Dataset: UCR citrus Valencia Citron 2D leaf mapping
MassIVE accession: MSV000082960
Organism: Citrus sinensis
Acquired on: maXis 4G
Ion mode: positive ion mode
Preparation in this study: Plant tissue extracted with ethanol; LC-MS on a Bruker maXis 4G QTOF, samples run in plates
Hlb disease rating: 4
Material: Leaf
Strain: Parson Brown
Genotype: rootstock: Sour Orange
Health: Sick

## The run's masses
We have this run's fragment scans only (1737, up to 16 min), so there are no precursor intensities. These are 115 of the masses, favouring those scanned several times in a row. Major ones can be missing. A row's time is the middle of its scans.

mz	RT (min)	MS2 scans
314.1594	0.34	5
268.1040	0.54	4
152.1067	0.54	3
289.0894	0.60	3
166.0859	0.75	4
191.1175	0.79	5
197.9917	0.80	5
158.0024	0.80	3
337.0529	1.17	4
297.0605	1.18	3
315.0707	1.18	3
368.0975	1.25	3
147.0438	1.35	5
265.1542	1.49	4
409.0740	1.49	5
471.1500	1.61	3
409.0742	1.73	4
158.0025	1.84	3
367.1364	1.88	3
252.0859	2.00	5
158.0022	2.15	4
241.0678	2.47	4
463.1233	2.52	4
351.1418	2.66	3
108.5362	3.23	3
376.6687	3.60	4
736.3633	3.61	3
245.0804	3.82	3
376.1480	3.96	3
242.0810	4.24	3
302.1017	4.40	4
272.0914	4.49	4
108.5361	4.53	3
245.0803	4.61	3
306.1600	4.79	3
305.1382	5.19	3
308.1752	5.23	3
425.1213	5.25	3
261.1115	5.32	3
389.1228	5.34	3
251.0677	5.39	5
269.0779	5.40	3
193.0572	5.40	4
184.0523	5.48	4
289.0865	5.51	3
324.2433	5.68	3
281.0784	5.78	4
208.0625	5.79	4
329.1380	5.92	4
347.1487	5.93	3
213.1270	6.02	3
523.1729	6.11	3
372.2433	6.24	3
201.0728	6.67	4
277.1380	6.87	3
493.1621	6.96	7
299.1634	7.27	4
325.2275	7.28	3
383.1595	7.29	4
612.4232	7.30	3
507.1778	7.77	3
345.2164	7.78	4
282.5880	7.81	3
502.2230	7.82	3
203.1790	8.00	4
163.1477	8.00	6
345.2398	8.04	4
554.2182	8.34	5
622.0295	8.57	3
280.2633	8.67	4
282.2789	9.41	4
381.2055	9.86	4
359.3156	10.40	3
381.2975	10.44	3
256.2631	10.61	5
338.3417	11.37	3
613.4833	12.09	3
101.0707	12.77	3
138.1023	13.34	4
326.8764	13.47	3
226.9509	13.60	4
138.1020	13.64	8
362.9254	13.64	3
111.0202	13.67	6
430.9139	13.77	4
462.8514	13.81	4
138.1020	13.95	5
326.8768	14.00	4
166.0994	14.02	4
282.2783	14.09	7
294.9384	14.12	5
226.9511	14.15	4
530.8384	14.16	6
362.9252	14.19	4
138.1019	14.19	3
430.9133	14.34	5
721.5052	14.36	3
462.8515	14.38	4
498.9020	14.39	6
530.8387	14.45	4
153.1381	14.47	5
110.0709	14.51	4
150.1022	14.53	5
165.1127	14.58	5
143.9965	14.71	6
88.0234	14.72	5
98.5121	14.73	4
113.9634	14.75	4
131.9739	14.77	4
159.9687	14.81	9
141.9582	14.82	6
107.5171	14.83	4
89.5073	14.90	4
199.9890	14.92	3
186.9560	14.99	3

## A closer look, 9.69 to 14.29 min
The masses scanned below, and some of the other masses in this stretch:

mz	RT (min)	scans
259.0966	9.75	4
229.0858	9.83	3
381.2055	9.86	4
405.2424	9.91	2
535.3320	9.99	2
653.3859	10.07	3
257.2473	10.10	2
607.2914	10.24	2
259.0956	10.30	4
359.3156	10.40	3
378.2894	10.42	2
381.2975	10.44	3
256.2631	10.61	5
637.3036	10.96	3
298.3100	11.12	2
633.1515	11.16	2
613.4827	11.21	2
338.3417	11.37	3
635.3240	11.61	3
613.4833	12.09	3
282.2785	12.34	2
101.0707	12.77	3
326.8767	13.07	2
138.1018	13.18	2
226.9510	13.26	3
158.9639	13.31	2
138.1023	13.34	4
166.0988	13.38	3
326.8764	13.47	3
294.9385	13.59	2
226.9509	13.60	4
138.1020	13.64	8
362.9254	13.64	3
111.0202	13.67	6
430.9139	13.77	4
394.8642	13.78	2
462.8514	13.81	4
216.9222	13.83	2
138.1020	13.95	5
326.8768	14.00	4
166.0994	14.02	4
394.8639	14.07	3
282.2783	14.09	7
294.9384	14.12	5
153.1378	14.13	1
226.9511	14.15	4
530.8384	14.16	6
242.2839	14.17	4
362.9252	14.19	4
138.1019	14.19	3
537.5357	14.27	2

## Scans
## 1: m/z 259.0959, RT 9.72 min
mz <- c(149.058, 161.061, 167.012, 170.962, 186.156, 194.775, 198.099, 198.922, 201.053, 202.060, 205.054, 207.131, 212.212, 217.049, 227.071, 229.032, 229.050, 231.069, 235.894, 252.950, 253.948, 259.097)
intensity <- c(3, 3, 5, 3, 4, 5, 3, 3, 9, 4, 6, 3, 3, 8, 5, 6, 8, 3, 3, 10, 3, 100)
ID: Tentative composition C15H15O4+.

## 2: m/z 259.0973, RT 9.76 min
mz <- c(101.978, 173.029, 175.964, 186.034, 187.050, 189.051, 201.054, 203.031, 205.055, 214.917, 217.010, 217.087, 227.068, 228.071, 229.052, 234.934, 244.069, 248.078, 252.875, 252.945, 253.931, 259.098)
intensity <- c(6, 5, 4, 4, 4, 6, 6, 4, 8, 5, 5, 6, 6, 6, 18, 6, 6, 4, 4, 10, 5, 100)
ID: Losses from the precursor: C2H2O to 217.087.

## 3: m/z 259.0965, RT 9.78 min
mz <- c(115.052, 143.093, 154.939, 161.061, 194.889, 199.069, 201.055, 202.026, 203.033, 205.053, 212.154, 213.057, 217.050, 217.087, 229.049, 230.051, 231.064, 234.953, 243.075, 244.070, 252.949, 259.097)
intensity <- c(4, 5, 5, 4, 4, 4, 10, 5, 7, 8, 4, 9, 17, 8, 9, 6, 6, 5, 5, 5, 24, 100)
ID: Tentative composition C15H15O4+.

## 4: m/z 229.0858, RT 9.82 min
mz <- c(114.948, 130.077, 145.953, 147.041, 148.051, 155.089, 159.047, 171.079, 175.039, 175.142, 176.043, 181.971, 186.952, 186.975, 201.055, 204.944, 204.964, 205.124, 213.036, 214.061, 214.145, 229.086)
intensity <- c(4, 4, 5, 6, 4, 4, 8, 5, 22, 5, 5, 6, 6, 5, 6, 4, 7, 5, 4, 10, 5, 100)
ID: Tentatively Marmesin, CC(C)(O)C1Cc2cc3ccc(=O)oc3cc2O1 (C14H14O4, [M+H-H2O]+).

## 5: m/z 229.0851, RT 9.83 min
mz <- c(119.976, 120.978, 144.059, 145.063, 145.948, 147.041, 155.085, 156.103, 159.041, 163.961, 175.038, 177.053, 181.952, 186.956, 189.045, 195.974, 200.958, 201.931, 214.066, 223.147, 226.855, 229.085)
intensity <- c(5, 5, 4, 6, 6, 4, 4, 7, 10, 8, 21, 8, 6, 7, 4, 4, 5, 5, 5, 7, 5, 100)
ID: Tentative composition C14H13O3+.

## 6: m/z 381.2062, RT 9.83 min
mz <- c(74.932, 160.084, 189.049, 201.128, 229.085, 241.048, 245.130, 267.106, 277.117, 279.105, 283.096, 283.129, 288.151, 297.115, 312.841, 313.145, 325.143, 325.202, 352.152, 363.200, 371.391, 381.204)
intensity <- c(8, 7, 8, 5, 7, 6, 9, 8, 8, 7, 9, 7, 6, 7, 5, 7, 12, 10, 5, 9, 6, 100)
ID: Tentative composition C24H29O4+. A better scan would help confirm this.

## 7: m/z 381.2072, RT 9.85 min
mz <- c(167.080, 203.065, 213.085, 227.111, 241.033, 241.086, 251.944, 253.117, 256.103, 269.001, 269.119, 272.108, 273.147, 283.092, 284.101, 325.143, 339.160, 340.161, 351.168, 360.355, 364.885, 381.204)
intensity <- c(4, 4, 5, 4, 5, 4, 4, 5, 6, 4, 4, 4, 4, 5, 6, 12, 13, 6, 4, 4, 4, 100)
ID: Tentative composition C24H29O4+. A better scan would help confirm this.

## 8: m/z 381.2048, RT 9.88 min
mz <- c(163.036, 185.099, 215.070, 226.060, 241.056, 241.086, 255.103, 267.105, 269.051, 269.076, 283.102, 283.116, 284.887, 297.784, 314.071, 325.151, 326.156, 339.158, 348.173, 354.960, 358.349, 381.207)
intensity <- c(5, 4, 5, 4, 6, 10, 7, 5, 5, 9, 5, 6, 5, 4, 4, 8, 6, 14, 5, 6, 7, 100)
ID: Tentative composition C24H29O4+.

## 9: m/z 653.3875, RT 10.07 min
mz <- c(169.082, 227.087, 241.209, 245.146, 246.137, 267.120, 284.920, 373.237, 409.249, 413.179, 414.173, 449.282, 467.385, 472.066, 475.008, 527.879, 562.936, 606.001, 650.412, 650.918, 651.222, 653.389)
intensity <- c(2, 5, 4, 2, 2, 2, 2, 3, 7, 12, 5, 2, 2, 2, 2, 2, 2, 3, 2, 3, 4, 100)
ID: Tentative composition C33H58NaO11+. A better scan would help confirm this.

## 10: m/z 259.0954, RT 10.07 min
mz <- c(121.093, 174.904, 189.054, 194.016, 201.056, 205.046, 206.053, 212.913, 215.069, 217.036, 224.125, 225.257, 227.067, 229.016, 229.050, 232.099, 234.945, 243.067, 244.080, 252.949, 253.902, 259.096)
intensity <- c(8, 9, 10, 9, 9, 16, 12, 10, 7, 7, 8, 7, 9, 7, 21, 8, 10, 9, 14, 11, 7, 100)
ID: Tentative composition C15H15O4+.

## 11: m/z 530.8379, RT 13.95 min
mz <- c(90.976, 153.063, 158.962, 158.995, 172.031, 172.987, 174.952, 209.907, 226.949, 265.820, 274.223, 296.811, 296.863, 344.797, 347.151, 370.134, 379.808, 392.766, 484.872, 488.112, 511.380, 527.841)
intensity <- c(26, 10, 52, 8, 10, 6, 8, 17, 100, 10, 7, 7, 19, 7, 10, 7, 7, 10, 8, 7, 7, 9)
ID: Likely inorganic or metal-containing ion. (p = 0.65)

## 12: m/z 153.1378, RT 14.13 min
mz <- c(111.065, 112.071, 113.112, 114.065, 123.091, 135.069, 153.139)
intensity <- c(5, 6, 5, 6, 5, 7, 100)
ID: Tentative composition C9H17N2+. A better scan would help confirm this.

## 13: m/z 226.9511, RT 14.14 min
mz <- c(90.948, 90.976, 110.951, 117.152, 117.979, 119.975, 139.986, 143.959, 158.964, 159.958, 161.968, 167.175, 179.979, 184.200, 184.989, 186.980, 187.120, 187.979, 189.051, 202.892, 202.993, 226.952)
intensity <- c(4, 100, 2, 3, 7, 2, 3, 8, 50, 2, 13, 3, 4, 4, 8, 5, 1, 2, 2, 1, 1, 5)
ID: Likely salt cluster ion. (p = 0.80)

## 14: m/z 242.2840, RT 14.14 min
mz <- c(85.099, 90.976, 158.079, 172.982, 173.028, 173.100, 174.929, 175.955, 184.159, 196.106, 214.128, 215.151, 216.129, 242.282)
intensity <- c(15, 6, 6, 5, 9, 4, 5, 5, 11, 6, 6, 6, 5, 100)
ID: Tentative composition C16H36N+.

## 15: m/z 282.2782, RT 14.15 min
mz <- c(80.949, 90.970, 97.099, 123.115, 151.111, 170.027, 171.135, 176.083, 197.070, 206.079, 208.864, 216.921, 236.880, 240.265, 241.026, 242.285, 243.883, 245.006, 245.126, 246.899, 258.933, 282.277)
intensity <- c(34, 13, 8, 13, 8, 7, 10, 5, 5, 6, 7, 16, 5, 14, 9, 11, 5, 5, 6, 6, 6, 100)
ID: The ion is C18H36NO+. A better scan would help confirm this.

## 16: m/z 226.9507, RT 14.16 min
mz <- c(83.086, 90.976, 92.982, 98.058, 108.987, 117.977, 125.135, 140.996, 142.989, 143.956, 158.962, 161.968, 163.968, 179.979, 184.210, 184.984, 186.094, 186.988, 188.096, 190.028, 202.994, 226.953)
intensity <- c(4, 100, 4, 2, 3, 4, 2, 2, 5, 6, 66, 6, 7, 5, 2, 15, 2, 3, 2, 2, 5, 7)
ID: Likely salt cluster ion. (p = 0.80)

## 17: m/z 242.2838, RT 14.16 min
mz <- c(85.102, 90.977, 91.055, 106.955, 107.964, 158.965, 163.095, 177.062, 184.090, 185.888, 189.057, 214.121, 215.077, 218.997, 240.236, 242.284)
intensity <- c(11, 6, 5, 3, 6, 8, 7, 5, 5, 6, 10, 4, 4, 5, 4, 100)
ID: Tentative composition C16H36N+.

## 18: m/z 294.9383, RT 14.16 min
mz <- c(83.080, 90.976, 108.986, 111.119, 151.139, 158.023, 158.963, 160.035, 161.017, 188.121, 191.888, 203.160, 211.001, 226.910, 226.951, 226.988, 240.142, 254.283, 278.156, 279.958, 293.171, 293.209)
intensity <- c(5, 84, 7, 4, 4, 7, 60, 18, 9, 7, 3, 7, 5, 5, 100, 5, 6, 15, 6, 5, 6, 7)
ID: Likely salt cluster ion. (p = 0.80)

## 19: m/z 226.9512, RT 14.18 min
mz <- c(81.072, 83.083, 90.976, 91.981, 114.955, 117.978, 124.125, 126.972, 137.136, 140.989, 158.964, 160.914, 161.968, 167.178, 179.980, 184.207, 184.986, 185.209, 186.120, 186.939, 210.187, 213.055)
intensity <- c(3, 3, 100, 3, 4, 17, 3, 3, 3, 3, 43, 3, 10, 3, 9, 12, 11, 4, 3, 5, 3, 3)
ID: Likely salt cluster ion. (p = 0.80)

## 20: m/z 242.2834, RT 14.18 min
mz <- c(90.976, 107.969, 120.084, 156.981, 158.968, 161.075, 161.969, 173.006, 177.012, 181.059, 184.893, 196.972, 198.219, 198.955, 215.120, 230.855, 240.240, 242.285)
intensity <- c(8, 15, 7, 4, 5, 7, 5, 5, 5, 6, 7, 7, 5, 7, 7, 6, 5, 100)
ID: Tentative composition C16H36N+.

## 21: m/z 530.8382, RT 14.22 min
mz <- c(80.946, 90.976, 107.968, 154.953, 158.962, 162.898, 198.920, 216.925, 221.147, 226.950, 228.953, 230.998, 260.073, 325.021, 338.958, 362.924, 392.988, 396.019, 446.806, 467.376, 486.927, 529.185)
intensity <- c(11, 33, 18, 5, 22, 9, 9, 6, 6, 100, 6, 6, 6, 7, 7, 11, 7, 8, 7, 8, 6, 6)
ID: Likely inorganic or metal-containing ion. (p = 0.65)

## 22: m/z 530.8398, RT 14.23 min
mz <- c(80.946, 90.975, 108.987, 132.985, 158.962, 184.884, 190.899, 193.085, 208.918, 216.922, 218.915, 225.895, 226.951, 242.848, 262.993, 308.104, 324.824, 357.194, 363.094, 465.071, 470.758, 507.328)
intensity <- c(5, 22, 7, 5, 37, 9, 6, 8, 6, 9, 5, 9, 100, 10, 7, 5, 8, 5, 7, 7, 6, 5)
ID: Likely inorganic or metal-containing ion. (p = 0.65)

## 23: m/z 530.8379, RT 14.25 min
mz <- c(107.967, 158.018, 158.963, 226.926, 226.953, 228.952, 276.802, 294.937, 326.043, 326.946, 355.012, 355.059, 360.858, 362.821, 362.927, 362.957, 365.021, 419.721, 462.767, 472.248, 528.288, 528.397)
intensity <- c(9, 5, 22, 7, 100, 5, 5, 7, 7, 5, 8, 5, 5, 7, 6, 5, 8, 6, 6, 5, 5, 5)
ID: Likely inorganic or metal-containing ion. (p = 0.65)

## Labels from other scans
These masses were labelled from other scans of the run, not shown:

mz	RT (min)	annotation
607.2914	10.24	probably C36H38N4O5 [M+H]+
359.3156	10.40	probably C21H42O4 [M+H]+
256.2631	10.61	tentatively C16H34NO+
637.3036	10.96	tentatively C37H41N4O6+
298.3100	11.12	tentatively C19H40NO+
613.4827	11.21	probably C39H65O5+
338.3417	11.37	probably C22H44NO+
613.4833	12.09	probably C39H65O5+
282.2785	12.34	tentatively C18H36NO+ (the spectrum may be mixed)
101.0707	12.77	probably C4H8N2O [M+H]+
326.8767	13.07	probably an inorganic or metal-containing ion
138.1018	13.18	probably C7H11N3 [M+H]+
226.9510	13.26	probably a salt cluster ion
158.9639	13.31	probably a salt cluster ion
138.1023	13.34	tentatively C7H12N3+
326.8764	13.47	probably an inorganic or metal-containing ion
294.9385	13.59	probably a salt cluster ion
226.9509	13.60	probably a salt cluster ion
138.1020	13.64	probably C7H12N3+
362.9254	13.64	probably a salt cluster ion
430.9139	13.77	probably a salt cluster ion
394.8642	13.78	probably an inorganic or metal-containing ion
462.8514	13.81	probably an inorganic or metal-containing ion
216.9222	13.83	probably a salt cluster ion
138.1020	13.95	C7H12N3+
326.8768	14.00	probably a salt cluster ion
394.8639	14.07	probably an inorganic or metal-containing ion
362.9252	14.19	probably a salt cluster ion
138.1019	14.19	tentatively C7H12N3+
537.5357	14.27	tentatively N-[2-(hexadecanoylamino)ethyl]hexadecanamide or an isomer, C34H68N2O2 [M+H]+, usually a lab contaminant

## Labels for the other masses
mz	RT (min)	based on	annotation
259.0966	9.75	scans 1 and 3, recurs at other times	tentatively C15H15O4+ (perhaps background, or a peak's tail)
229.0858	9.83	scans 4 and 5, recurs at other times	tentatively Marmesin, C14H14O4 [M+H-H2O]+ (perhaps background, or a peak's tail)
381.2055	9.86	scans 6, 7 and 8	tentatively C24H29O4+
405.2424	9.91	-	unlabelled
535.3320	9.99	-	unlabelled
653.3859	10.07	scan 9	tentatively C33H58NaO11+
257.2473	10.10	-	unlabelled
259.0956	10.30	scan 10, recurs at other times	tentatively C15H15O4+ (perhaps background, or a peak's tail)
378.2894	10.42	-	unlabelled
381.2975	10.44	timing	probably [M+Na]+ of the molecule that gives 359.3156 (C21H42O4)
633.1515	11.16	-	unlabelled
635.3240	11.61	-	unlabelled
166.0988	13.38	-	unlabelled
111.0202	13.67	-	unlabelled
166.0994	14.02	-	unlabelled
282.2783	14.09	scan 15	probably C18H36NO+
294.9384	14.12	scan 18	probably a salt cluster ion
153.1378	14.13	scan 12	tentatively C9H17N2+
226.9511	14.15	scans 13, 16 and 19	probably a salt cluster ion
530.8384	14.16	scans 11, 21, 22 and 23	probably an inorganic or metal-containing ion
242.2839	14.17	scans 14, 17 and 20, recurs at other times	tentatively C16H36N+ (perhaps background, or a peak's tail)

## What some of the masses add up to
- At 10.40 min, 2 masses probably come from one molecule, C21H42O4: 359.3156 [M+H]+ and 381.2975 [M+Na]+.